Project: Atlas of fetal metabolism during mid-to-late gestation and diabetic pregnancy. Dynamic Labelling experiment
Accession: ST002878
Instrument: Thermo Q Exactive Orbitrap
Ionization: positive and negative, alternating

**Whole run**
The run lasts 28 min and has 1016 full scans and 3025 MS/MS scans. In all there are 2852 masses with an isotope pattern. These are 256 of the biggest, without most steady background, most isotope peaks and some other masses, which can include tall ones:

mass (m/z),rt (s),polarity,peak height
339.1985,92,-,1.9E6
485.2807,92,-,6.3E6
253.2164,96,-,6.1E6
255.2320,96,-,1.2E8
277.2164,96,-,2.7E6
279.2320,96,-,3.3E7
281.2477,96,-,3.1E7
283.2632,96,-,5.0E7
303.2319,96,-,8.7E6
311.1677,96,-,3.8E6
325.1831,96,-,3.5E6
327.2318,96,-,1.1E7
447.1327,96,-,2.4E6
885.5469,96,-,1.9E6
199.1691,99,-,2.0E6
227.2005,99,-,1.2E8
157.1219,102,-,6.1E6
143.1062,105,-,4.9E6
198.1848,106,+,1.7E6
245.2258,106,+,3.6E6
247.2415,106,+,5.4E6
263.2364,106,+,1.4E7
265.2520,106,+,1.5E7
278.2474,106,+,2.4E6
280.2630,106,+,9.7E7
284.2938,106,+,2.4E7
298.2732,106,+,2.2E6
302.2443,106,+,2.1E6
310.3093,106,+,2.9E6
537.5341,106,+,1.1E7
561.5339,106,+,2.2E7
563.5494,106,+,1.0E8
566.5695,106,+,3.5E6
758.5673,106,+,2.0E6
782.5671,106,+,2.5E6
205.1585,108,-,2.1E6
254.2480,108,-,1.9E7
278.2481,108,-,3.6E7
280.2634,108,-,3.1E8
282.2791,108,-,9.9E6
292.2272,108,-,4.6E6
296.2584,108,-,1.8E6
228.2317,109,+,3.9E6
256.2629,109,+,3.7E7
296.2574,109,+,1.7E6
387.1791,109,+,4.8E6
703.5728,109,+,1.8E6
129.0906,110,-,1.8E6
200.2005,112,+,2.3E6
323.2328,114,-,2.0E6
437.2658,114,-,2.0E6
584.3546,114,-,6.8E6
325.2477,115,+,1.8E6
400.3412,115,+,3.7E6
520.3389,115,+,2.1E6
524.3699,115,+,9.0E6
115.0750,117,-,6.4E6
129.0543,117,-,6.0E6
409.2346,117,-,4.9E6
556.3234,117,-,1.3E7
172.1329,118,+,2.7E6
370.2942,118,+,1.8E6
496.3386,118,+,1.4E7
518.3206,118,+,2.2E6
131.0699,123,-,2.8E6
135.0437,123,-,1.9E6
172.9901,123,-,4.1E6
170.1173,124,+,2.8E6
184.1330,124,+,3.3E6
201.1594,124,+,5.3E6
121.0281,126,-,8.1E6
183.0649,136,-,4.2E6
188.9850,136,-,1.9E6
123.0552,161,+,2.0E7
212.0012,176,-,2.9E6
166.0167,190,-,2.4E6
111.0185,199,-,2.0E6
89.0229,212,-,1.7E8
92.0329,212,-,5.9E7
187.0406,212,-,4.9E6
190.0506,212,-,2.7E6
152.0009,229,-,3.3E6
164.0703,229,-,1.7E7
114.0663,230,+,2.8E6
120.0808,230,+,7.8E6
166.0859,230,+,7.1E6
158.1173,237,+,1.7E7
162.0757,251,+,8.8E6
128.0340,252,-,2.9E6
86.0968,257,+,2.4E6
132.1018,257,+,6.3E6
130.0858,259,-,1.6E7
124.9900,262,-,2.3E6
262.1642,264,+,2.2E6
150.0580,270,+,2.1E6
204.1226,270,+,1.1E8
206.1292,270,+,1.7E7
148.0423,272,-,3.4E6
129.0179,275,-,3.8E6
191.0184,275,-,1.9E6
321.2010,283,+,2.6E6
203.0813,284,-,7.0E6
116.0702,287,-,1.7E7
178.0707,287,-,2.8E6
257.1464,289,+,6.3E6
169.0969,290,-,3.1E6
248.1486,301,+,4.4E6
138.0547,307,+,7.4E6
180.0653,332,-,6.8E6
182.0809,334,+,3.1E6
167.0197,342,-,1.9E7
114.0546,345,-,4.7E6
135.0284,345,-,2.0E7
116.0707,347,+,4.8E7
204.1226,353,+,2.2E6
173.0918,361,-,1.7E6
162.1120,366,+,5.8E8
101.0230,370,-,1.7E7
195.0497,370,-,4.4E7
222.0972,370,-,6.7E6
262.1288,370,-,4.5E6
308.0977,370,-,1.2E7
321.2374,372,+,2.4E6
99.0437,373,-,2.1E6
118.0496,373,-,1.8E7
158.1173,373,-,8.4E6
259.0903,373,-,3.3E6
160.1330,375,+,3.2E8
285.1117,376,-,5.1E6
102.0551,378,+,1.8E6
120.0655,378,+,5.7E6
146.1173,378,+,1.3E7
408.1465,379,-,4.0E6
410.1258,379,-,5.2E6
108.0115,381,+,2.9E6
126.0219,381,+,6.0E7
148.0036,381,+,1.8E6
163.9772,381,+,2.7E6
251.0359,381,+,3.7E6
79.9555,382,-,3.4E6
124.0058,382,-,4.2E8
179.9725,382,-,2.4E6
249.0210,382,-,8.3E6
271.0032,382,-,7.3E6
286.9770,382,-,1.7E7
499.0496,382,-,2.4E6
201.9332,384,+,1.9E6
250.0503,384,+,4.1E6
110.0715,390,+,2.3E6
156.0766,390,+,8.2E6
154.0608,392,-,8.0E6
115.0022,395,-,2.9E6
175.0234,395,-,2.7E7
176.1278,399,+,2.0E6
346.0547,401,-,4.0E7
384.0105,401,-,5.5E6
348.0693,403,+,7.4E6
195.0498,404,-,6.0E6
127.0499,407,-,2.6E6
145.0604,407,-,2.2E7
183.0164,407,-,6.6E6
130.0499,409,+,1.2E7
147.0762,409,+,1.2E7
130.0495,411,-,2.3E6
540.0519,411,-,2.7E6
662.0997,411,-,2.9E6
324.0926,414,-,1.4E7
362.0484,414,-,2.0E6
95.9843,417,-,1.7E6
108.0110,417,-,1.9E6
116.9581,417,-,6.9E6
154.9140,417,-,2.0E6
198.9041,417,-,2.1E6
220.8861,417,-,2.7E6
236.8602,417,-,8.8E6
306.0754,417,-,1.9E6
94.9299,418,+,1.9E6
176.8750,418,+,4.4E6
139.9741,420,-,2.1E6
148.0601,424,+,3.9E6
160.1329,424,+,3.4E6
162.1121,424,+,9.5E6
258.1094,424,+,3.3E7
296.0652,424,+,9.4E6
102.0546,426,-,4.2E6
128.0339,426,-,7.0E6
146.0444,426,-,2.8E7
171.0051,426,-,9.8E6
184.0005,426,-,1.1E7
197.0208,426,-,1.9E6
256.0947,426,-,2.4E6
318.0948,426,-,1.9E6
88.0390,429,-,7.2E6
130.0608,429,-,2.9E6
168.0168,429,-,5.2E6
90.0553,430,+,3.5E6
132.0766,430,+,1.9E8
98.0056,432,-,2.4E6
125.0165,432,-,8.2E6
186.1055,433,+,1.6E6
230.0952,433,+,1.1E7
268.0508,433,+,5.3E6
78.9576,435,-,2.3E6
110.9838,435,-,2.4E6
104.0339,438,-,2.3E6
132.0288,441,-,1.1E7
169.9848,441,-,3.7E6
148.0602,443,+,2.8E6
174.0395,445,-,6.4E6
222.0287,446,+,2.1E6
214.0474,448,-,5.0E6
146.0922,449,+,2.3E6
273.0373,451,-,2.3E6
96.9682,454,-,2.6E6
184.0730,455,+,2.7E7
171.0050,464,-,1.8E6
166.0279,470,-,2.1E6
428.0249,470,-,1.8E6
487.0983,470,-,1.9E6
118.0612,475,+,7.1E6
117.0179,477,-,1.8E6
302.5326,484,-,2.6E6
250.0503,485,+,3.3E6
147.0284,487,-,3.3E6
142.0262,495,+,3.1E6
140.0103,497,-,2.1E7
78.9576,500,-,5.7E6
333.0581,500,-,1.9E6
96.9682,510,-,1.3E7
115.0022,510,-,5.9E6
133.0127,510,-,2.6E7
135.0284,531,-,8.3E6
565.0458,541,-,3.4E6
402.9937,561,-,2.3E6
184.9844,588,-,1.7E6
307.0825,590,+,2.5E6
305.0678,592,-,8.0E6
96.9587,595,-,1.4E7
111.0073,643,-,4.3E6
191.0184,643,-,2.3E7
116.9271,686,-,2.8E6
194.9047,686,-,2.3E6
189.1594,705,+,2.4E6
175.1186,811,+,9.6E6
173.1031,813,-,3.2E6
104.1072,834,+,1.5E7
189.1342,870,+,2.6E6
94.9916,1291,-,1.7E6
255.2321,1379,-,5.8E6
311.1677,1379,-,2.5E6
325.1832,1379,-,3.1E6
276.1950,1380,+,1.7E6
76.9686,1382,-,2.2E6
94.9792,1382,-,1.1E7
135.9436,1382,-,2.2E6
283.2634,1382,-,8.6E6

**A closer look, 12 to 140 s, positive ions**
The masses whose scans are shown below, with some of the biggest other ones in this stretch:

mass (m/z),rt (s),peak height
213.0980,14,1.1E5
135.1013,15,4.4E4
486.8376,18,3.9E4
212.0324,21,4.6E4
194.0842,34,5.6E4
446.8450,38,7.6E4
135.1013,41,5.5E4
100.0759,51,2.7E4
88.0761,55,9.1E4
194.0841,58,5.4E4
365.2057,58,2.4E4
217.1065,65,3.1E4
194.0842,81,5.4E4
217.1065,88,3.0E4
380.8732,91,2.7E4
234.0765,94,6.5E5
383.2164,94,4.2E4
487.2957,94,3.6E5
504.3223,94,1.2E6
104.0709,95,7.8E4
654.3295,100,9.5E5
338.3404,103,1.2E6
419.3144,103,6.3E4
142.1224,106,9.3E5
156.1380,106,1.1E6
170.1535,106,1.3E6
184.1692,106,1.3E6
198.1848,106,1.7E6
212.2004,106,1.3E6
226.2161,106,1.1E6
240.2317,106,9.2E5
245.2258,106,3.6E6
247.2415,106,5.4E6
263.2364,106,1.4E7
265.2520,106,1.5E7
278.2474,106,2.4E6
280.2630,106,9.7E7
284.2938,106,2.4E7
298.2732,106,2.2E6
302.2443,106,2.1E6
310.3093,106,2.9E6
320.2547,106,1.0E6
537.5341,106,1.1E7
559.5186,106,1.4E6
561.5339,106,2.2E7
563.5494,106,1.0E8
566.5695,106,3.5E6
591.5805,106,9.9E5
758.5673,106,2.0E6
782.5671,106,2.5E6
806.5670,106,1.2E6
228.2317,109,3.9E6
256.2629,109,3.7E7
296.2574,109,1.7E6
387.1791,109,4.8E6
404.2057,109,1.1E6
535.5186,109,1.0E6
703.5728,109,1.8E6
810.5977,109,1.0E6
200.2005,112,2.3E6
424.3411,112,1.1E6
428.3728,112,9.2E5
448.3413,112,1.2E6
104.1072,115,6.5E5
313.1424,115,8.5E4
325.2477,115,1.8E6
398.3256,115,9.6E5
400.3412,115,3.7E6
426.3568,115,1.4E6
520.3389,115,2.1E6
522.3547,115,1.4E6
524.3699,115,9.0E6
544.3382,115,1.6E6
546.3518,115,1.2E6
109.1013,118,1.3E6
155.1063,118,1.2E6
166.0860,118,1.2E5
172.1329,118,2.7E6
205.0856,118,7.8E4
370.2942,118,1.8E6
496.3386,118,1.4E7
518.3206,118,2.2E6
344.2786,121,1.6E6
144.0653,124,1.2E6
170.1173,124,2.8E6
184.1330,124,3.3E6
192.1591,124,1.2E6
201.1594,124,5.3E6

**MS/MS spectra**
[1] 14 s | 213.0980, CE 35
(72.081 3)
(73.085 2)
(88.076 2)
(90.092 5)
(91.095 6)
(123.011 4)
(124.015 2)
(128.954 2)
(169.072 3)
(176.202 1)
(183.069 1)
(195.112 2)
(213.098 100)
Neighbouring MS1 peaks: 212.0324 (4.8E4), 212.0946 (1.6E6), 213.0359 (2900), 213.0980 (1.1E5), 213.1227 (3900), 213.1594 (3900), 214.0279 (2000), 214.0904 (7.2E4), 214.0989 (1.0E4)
Ion formula C7H18NO4S+; adduct and structure open. What was isolated is the M+1 isotope of that ion.

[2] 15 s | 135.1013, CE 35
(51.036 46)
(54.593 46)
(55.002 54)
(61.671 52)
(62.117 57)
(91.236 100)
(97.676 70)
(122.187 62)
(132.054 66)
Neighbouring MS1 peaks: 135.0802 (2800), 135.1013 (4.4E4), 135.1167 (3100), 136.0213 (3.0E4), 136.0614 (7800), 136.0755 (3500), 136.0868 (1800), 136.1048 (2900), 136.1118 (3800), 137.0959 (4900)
Ion formula probably C6H15O3+. Much of the strong signal is not assigned to this ion.

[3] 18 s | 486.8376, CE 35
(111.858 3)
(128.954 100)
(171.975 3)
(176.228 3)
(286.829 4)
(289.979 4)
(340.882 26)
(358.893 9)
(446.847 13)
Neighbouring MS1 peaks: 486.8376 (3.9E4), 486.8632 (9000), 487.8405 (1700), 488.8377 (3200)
Reads as inorganic or metal-containing ion. Confidence 0.80.

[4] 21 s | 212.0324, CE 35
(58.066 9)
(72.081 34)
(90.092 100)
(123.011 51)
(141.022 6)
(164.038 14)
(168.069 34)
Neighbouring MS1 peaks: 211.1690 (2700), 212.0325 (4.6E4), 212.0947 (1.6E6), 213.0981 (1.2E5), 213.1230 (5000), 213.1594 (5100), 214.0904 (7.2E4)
By mass alone: 72.081 C4H10N+, 58.066 C3H8N+. Formula: undetermined. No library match. The spectrum may be mixed.

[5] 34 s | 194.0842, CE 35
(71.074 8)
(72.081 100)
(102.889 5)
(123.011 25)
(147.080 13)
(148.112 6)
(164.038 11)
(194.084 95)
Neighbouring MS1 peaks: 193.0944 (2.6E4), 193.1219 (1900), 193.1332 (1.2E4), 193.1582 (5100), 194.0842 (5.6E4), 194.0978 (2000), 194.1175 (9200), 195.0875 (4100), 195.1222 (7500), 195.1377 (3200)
Ion formula probably C7H16NO3S+. Confidence 0.77.
Annotated peaks:
72.081 C4H10N+
123.011 C3H7O3S+
164.038 C5H10NO3S+
194.084 precursor

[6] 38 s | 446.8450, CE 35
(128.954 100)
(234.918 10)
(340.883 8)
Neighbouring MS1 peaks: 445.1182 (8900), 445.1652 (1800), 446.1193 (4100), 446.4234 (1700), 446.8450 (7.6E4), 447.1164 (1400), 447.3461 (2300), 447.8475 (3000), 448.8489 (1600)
Reads as inorganic or metal-containing ion. Confidence 0.80.

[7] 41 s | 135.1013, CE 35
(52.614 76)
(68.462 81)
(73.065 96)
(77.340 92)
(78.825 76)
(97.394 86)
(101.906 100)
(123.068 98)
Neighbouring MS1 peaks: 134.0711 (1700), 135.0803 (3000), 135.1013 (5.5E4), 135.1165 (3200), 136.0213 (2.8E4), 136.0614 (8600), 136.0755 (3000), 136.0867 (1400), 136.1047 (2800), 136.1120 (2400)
Likely formula C6H14O3 ([M+H]+, ion C6H15O3+). Much of the strong signal is not assigned to this ion.

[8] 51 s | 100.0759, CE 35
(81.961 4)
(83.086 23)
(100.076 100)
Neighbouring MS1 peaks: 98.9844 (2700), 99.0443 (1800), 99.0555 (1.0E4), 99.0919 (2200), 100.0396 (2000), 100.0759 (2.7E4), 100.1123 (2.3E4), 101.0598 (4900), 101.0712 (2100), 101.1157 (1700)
Ion formula C5H10NO+; adduct and structure open. A better scan would help confirm this.

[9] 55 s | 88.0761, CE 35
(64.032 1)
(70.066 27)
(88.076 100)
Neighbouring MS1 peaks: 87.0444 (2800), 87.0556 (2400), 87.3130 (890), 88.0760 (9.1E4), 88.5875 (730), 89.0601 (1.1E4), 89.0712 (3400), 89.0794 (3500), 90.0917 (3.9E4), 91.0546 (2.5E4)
Likely formula C4H9NO ([M+H]+, ion C4H10NO+). A better scan would help confirm this. Confidence 0.90.
Annotated peaks:
70.066 C4H8N+
88.076 precursor
Candidates, with the chance of each:
2-(1-Aziridinyl)ethanol, OCCN1CC1 as [M+H]+, p=16%
Morpholine, C1COCCN1 as [M+H]+, p=6%
Diethanolamine, OCCNCCO as [M+H-H2O]+, p=5%
pyrrolidin-3-ol, OC1CCNC1 as [M+H]+, p=3%
other, p=70%

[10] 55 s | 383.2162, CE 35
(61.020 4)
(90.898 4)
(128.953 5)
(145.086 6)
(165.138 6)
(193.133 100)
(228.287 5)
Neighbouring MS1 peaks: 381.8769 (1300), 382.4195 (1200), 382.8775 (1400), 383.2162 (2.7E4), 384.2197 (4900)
By mass alone: 165.138 C10H17N2+. Formula candidates: C19H31N2O6+, score 0.50. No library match.

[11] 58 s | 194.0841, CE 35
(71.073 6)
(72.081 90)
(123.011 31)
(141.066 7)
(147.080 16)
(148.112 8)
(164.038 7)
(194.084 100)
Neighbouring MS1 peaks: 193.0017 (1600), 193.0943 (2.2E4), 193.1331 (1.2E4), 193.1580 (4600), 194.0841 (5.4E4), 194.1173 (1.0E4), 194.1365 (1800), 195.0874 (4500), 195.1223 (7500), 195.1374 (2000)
Ion formula probably C7H16NO3S+. Confidence 0.77.
Annotated peaks:
72.081 C4H10N+
123.011 C3H7O3S+
164.038 C5H10NO3S+
194.084 precursor

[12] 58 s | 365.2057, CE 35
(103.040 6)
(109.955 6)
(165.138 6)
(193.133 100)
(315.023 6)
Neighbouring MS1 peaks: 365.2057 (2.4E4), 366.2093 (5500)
Formula candidates: C19H29N2O5+, score 0.52. The first would be C19H28N2O5 as [M+H]+. Assuming C19H29N2O5+: fragments: 193.133 C11H17N2O+, 165.138 C10H17N2+, 103.040 C4H7O3+. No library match.

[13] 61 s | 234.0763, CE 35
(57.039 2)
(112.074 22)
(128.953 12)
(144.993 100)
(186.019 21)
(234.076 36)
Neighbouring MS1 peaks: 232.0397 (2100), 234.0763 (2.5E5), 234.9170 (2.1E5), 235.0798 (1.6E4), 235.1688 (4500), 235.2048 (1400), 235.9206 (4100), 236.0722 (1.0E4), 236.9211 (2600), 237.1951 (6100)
Ion formula probably C7H17NNaO4S+. Confidence 0.68. Likely class: Organic sulfonic acids and derivatives.
Annotated peaks:
112.074 C4H11NNaO+
144.993 C3H6NaO3S+
234.076 precursor
Candidates for C7H17NO4S [M+Na]+, with the chance of each:
C[N+](C)(CCO)CCCS(=O)(=O)[O-], p=30%
other, p=70%

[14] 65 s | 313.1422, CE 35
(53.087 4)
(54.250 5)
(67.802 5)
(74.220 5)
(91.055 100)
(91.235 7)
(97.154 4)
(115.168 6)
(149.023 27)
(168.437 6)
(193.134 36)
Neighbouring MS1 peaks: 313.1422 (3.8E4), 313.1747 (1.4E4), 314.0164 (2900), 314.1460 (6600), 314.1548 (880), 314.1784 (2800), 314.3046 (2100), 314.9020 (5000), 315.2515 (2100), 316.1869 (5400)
[M+H]+ of C19H20O4: Benzyl butyl phthalate, CCCCOC(=O)c1ccccc1C(=O)OCc1ccccc1, or an isomer much like it. Confidence 0.98. Likely class: Benzene and substituted derivatives.
Annotated peaks:
91.055 C7H7+
149.023 C8H5O3+
Candidates for C19H20O4 [M+H]+, with the chance of each:
Benzyl butyl phthalate, CCCCOC(=O)c1ccccc1C(=O)OCc1ccccc1, p=43%
other, p=57%

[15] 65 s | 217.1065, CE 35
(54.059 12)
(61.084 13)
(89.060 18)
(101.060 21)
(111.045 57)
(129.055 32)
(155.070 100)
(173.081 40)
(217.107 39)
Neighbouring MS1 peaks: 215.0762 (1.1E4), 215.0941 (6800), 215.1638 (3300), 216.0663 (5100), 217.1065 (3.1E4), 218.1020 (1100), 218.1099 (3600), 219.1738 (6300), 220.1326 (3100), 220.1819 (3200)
[M+H]+ of C10H16O5; a weak lead is Lactone G (AA-DEG), O=C1CCCCC(=O)OCCOCCO1 or something close to it. Confidence 0.60.
Annotated peaks:
89.060 C4H9O2+
101.060 C5H9O2+
111.045 C6H7O2+
129.055 C6H9O3+
155.070 C8H11O3+
173.081 C8H13O4+
217.107 precursor
Candidates for C10H16O5 [M+H]+, with the chance of each:
Lactone G (AA-DEG), O=C1CCCCC(=O)OCCOCCO1, p=30%
other, p=70%

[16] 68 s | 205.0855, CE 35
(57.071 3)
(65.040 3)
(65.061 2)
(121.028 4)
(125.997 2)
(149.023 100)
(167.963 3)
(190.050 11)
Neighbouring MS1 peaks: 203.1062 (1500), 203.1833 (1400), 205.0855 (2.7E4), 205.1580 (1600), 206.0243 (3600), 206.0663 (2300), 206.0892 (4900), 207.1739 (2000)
[M+H-H2O]+ of C12H14O4; probably Monobutyl phthalate, CCCCOC(=O)c1ccccc1C(=O)O or a near isomer. Confidence 0.85. Likely class: Benzene and substituted derivatives.
Annotated peaks:
149.023 C8H5O3+
Candidates for C12H14O4 [M+H-H2O]+, with the chance of each:
Monobutyl phthalate, CCCCOC(=O)c1ccccc1C(=O)O, p=40%
other, p=60%

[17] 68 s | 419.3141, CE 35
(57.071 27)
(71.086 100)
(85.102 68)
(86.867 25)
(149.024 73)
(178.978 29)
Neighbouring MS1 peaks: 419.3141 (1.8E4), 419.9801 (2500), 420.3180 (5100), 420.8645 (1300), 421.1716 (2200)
Likely formula C26H42O4 ([M+H]+, ion C26H43O4+). Confidence 0.96. Likely class: Benzene and substituted derivatives.
Annotated peaks:
57.071 C4H9+
71.086 C5H11+
85.102 C6H13+
149.024 C8H5O3+

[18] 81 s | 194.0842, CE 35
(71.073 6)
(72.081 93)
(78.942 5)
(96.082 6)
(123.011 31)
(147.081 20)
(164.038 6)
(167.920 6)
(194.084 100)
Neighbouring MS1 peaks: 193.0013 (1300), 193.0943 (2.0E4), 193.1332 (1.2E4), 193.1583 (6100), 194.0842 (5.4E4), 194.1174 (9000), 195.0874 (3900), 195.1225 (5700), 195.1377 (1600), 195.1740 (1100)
Ion formula probably C7H16NO3S+. Confidence 0.77.
Annotated peaks:
72.081 C4H10N+
96.082 C6H10N+
123.011 C3H7O3S+
164.038 C5H10NO3S+
194.084 precursor

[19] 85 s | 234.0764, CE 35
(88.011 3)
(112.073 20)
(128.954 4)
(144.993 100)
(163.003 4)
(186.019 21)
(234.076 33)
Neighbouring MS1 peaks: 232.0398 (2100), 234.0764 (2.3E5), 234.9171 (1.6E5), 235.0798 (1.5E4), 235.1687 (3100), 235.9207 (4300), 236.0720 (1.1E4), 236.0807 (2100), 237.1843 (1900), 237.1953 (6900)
[M+Na]+ of C7H17NO4S; best candidate, uncertain: C[N+](C)(CCO)CCCS(=O)(=O)[O-]. Confidence 0.53. Likely class: Organic sulfonic acids and derivatives.
Annotated peaks:
112.073 C4H11NNaO+
144.993 C3H6NaO3S+
234.076 precursor
Candidates for C7H17NO4S [M+Na]+, with the chance of each:
C[N+](C)(CCO)CCCS(=O)(=O)[O-], p=53%
other, p=47%

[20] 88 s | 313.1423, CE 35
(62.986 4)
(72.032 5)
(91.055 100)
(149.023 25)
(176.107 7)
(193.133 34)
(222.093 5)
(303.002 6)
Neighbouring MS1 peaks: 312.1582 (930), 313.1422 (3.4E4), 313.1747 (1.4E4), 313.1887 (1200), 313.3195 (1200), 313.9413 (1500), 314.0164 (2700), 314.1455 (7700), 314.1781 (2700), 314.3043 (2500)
[M+H]+ of C19H20O4; probably Benzyl butyl phthalate, CCCCOC(=O)c1ccccc1C(=O)OCc1ccccc1 or a near isomer. Confidence 0.80. Likely class: Benzene and substituted derivatives. A better scan would help confirm this.
Annotated peaks:
91.055 C7H7+
149.023 C8H5O3+

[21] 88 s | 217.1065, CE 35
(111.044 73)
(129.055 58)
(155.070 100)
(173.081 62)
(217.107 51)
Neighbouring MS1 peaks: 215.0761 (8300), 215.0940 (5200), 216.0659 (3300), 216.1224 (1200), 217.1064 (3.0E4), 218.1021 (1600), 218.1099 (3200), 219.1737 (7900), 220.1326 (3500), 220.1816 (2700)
Ion formula probably C10H17O5+. Confidence 0.72.
Annotated peaks:
111.044 C6H7O2+
129.055 C6H9O3+
155.070 C8H11O3+
173.081 C8H13O4+
217.107 precursor

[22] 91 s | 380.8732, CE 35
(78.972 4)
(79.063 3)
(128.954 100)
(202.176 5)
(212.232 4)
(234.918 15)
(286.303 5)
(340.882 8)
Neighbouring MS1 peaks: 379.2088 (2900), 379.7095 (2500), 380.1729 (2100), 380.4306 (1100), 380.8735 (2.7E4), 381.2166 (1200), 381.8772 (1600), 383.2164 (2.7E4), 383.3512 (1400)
Reads as inorganic or metal-containing ion. Confidence 0.80.

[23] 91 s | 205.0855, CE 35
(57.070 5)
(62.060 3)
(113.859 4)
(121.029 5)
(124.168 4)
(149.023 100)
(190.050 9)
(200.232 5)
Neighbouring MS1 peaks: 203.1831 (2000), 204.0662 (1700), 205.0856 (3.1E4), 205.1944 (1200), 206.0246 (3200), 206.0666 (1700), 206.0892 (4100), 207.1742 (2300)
[M+H-H2O]+ of C12H14O4; probably Monobutyl phthalate, CCCCOC(=O)c1ccccc1C(=O)O or a near isomer. Confidence 0.85. Likely class: Benzene and substituted derivatives.
Annotated peaks:
57.070 C4H9+
121.029 C7H5O2+
149.023 C8H5O3+
Candidates for C12H14O4 [M+H-H2O]+, with the chance of each:
Monobutyl phthalate, CCCCOC(=O)c1ccccc1C(=O)O, p=40%
other, p=60%

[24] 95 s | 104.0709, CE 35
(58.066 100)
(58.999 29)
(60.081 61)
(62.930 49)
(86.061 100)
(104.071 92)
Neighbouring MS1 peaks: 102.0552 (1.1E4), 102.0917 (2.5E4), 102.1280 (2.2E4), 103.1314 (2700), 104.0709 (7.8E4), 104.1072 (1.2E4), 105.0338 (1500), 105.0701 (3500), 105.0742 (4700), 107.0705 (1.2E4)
Ion formula probably C4H10NO2+. Confidence 0.86.
Annotated peaks:
58.066 C3H8N+
60.081 C3H10N+
86.061 C4H8NO+
104.071 precursor
Candidates for C4H9NO2 [M+H]+, with the chance of each:
1-amino-1-hydroxybutan-2-one, CCC(=O)C(N)O, p=22%
3-amino-1-hydroxybutan-2-one, CC(N)C(=O)CO, p=3%
other, p=75%

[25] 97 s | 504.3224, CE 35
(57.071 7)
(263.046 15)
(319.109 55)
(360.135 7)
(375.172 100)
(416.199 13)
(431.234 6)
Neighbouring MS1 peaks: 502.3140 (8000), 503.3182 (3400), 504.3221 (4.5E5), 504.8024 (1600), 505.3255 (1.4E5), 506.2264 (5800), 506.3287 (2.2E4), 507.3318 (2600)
[M+NH4]+ of C29H43O4P; best candidate, uncertain: CC(C)(C)c1cc2c(c(C(C)(C)C)c1)OP(=O)(O)Oc1c(cc(C(C)(C)C)cc1C(C)(C)C)C2. Confidence 0.60.
Annotated peaks:
57.071 C4H9+
263.046 C13H12O4P+
319.109 C17H20O4P+
375.172 C21H28O4P+
431.234 C25H36O4P+
Candidates for C29H43O4P [M+NH4]+, with the chance of each:
CC(C)(C)c1cc2c(c(C(C)(C)C)c1)OP(=O)(O)Oc1c(cc(C(C)(C)C)cc1C(C)(C)C)C2, p=60%
other, p=40%

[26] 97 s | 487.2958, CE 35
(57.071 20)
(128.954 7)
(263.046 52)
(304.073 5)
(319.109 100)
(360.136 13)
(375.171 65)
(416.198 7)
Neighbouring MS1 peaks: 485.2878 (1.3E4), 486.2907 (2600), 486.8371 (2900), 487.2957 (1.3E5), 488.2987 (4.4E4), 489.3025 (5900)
Comes out with scan 25, and the two masses fit one molecule, C29H43O4P, as [M+NH4]+ there and [M+H]+ here. [M+H]+ of C29H43O4P; best candidate, uncertain: CC(C)(C)c1cc2c(c(C(C)(C)C)c1)OP(=O)(O)Oc1c(cc(C(C)(C)C)cc1C(C)(C)C)C2. Confidence 0.52. Likely class: Organic phosphoric acids and derivatives.
Annotated peaks:
57.071 C4H9+
263.046 C13H12O4P+
319.109 C17H20O4P+
375.171 C21H28O4P+
Candidates for C29H43O4P [M+H]+, with the chance of each:
CC(C)(C)c1cc2c(c(C(C)(C)C)c1)OP(=O)(O)Oc1c(cc(C(C)(C)C)cc1C(C)(C)C)C2, p=52%
CC(C)(C)c1ccc2c(C(C)(C)C)c1Cc1c(C(C)(C)C)ccc(c1C(C)(C)C)OP(=O)(O)O2, p=4%
COP1(=O)Oc2c(cc(C(C)(C)C)cc2C(C)(C)C)-c2cc(C(C)(C)C)cc(C(C)(C)C)c2O1, p=4%
CC(C)(C)c1cc2c(c(C(C)(C)C)c1)Cc1c(cc(C(C)(C)C)cc1C(C)(C)C)OP(=O)(O)O2, p=4%
other, p=36%

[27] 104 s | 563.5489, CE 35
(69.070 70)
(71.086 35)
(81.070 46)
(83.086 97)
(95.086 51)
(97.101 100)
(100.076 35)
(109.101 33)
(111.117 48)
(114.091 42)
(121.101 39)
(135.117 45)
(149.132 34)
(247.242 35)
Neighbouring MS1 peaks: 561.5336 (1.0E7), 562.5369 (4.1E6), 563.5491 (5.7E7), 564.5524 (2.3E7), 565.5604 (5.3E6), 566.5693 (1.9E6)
Ion formula C36H71N2O2+; adduct and structure open. A better scan would help confirm this. Confidence 0.98.
Annotated peaks:
69.070 C5H9+
71.086 C5H11+
81.070 C6H9+
83.086 C6H11+
95.086 C7H11+
97.101 C7H13+
100.076 C5H10NO+
109.101 C8H13+
111.117 C8H15+
114.091 C6H12NO+
121.101 C9H13+
135.117 C10H15+
149.132 C11H17+
247.242 C18H31+

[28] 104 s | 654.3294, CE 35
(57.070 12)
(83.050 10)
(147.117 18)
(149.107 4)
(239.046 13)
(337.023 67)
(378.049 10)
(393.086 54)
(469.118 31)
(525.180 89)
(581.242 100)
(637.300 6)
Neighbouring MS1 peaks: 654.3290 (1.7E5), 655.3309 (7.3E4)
[M+NH4]+ of C33H50O8P2; best candidate, uncertain: CC(C)(C)c1ccc(OP2(=O)OCC3(CO2)COP(=O)(Oc2ccc(C(C)(C)C)cc2C(C)(C)C)OC3)c(C(C)(C)C)c1. Confidence 0.64. Likely class: Organic phosphoric acids and derivatives.
Annotated peaks:
57.070 C4H9+
83.050 C5H7O+
147.117 C11H15+
239.046 C11H12O4P+
337.023 C11H15O8P2+
378.049 C13H18NO8P2+
393.086 C15H23O8P2+
469.118 C21H27O8P2+
525.180 C25H35O8P2+
581.242 C29H43O8P2+
Candidates for C33H50O8P2 [M+NH4]+, with the chance of each:
CC(C)(C)c1ccc(OP2(=O)OCC3(CO2)COP(=O)(Oc2ccc(C(C)(C)C)cc2C(C)(C)C)OC3)c(C(C)(C)C)c1, p=64%
other, p=36%

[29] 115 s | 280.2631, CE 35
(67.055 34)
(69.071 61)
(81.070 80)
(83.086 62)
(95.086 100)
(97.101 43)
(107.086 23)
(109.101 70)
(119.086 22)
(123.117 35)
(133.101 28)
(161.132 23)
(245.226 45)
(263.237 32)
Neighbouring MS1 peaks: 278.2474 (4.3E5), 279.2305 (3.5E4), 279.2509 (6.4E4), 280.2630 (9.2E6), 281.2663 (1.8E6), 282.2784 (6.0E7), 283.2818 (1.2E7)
Tentatively the lipid FA 18:2 amide (C18H33NO, [M+H]+). Confidence 0.66.
Annotated peaks:
67.055 C5H7+
69.071 C5H9+
81.070 C6H9+
83.086 C6H11+
95.086 C7H11+
97.101 C7H13+
107.086 C8H11+
109.101 C8H13+
119.086 C9H11+
123.117 C9H15+
133.101 C10H13+
245.226 C18H29+
263.237 C18H31O+

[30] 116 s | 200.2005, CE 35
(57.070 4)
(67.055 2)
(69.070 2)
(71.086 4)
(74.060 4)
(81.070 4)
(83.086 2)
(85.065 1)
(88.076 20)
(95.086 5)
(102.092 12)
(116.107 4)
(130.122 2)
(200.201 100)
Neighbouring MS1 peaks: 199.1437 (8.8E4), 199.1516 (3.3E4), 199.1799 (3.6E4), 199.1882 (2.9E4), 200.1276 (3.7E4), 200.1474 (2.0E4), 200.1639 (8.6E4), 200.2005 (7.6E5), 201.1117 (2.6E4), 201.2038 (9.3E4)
[M+H]+ of C12H25NO; probably Dodecanamide, CCCCCCCCCCCC(N)=O or a near isomer. Confidence 0.75. Likely class: Fatty Acyls.
Annotated peaks:
57.070 C4H9+
67.055 C5H7+
69.070 C5H9+
71.086 C5H11+
74.060 C3H8NO+
81.070 C6H9+
83.086 C6H11+
85.065 C5H9O+
88.076 C4H10NO+
95.086 C7H11+
102.092 C5H12NO+
116.107 C6H14NO+
130.122 C7H16NO+
200.201 precursor

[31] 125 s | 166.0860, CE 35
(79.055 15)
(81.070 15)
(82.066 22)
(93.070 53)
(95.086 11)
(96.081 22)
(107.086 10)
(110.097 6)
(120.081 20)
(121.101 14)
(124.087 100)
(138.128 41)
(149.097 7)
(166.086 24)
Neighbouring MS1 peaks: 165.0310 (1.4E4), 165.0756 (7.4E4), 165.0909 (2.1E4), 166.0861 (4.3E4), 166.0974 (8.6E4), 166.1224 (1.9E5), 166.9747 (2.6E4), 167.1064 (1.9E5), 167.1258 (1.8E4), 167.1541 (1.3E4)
Likely formula C9H11NO2 ([M+H]+, ion C9H12NO2+). Confidence 0.81. The spectrum may be mixed.
Annotated peaks:
79.055 C6H7+
81.070 C6H9+
82.066 C5H8N+
93.070 C7H9+
95.086 C7H11+
96.081 C6H10N+
107.086 C8H11+
110.097 C7H12N+
120.081 C8H10N+
166.086 precursor
Candidates for C9H11NO2 [M+H]+, with the chance of each:
Phenylalanine, NC(Cc1ccccc1)C(=O)O, p=10%
4-methyl-3a,4,7,7a-tetrahydroisoindole-1,3-dione, CC1C=CCC2C(=O)NC(=O)C12, p=5%
other, p=85%

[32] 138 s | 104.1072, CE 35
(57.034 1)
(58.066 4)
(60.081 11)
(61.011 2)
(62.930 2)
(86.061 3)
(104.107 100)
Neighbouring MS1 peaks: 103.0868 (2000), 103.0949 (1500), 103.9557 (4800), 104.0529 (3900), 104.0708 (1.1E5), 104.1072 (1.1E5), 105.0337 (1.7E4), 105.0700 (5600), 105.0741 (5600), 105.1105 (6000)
[M]+ of C5H14NO; a weak lead is Choline, C[N+](C)(C)CCO or something close to it. Confidence 0.57. Likely class: Organonitrogen compounds. The spectrum may be mixed.
Annotated peaks:
57.034 C3H5O+
58.066 C3H8N+
60.081 C3H10N+
104.107 precursor
Candidates for C5H14NO [M]+, with the chance of each:
Choline, C[N+](C)(C)CCO, p=37%
other, p=63%

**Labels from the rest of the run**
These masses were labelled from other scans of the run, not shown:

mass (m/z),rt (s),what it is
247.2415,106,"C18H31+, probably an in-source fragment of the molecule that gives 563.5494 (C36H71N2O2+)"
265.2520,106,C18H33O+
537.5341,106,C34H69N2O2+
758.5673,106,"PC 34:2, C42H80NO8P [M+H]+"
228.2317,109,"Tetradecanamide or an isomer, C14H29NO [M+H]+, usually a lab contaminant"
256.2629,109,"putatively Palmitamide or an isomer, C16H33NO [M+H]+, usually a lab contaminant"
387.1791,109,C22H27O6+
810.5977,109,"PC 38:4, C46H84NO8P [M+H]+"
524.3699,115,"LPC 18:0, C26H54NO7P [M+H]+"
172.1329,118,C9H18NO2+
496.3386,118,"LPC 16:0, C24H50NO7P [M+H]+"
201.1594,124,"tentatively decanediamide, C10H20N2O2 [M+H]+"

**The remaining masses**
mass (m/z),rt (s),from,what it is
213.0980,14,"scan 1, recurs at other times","perhaps an isotope peak of C7H18NO4S+ (perhaps background, or a peak's tail)"
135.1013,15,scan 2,tentatively C6H15O3+ (the spectrum may be mixed)
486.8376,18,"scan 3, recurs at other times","probably an inorganic or metal-containing ion (perhaps background, or a peak's tail)"
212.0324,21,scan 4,no label
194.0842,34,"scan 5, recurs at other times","tentatively C7H16NO3S+ (perhaps background, or a peak's tail)"
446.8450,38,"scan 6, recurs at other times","probably an inorganic or metal-containing ion (perhaps background, or a peak's tail)"
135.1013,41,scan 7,probably C6H14O3 [M+H]+ (the spectrum may be mixed)
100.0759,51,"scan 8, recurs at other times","probably C5H10NO+ (perhaps background, or a peak's tail)"
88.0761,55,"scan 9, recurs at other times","probably C4H9NO [M+H]+ (perhaps background, or a peak's tail)"
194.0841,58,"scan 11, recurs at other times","tentatively C7H16NO3S+ (perhaps background, or a peak's tail)"
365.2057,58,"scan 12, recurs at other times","no label (perhaps background, or a peak's tail)"
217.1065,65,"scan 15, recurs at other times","tentatively Lactone G (AA-DEG) or an isomer, C10H16O5 [M+H]+, usually a lab contaminant (perhaps background, or a peak's tail)"
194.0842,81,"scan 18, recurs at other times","tentatively C7H16NO3S+ (perhaps background, or a peak's tail)"
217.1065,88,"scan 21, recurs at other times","tentatively C10H17O5+ (perhaps background, or a peak's tail)"
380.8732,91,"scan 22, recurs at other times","probably an inorganic or metal-containing ion (perhaps background, or a peak's tail)"
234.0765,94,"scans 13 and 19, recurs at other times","tentatively C[N+](C)(CCO)CCCS(=O)(=O)[O-], C7H17NO4S [M+Na]+, usually a lab contaminant (perhaps background, or a peak's tail)"
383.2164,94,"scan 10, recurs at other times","no label (perhaps background, or a peak's tail)"
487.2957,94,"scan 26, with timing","probably [M+H]+ of the molecule that gives 504.3223 (C29H43O4P), usually a lab contaminant"
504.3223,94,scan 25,"tentatively CC(C)(C)c1cc2c(c(C(C)(C)C)c1)OP(=O)(O)Oc1c(cc(C(C)(C)C)cc1C(C)(C)C)C2, C29H43O4P [M+NH4]+, usually a lab contaminant"
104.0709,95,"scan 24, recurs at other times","tentatively C4H10NO2+ (perhaps background, or a peak's tail)"
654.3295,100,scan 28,"tentatively CC(C)(C)c1ccc(OP2(=O)OCC3(CO2)COP(=O)(Oc2ccc(C(C)(C)C)cc2C(C)(C)C)OC3)c(C(C)(C)C)c1, C33H50O8P2 [M+NH4]+, usually a lab contaminant"
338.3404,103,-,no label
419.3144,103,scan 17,probably C26H42O4 [M+H]+
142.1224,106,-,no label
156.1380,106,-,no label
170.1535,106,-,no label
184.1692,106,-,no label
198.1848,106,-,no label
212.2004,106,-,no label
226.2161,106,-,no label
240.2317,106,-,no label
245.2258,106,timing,probably an in-source fragment of the molecule that gives 280.2630 (tentatively FA 18:2 amide)
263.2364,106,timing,probably [M+H-NH3]+ of the molecule that gives 280.2630 (tentatively FA 18:2 amide)
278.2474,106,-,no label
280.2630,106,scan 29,"tentatively FA 18:2 amide, C18H33NO [M+H]+"
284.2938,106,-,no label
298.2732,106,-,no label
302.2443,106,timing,probably [M+Na]+ of the molecule that gives 280.2630 (tentatively FA 18:2 amide)
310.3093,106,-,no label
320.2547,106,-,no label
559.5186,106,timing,probably [2M+H]+ of the molecule that gives 280.2630 (tentatively FA 18:2 amide)
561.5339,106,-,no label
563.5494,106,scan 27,probably C36H71N2O2+
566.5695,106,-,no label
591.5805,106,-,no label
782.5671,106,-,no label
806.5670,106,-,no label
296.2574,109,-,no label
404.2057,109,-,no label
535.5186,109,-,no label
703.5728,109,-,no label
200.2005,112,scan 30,"likely Dodecanamide or an isomer, C12H25NO [M+H]+, usually a lab contaminant"
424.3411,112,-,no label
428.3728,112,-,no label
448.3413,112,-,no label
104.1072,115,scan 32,"tentatively Choline or an isomer, C5H14NO [M]+ (the spectrum may be mixed)"
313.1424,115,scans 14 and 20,"Benzyl butyl phthalate or an isomer, C19H20O4 [M+H]+, usually a lab contaminant"
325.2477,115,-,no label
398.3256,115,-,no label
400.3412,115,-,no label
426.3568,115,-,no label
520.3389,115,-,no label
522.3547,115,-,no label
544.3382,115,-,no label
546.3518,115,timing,probably [M+Na]+ of the molecule that gives 524.3699 (LPC 18:0)
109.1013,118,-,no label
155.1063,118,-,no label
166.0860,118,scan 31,probably C9H11NO2 [M+H]+ (the spectrum may be mixed)
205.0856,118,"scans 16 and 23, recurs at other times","likely Monobutyl phthalate or an isomer, C12H14O4 [M+H-H2O]+, usually a lab contaminant (perhaps background, or a peak's tail)"
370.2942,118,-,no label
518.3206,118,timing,probably [M+Na]+ of the molecule that gives 496.3386 (LPC 16:0)
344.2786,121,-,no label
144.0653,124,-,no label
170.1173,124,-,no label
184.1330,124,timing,probably [M+H-NH3]+ of the molecule that gives 201.1594 (tentatively decanediamide)
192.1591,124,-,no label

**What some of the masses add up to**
- At 94 s, 2 masses probably come from one molecule, tentatively CC(C)(C)c1cc2c(c(C(C)(C)C)c1)OP(=O)(O)Oc1c(cc(C(C)(C)C)cc1C(C)(C)C)C2 (C29H43O4P), usually a lab contaminant: 504.3223 [M+NH4]+ and 487.2957 [M+H]+.
- At 106 s, 5 masses probably come from one molecule, tentatively FA 18:2 amide (C18H33NO): 280.2630 [M+H]+, 302.2443 [M+Na]+, 559.5186 [2M+H]+, 263.2364 [M+H-NH3]+ and 245.2258 fragment.
- At 115 s, 2 masses probably come from one molecule, LPC 18:0 (C26H54NO7P): 524.3699 [M+H]+ and 546.3518 [M+Na]+.
- At 118 s, 2 masses probably come from one molecule, LPC 16:0 (C24H50NO7P): 496.3386 [M+H]+ and 518.3206 [M+Na]+.
- At 124 s, 2 masses probably come from one molecule, tentatively decanediamide (C10H20N2O2): 201.1594 [M+H]+ and 184.1330 [M+H-NH3]+.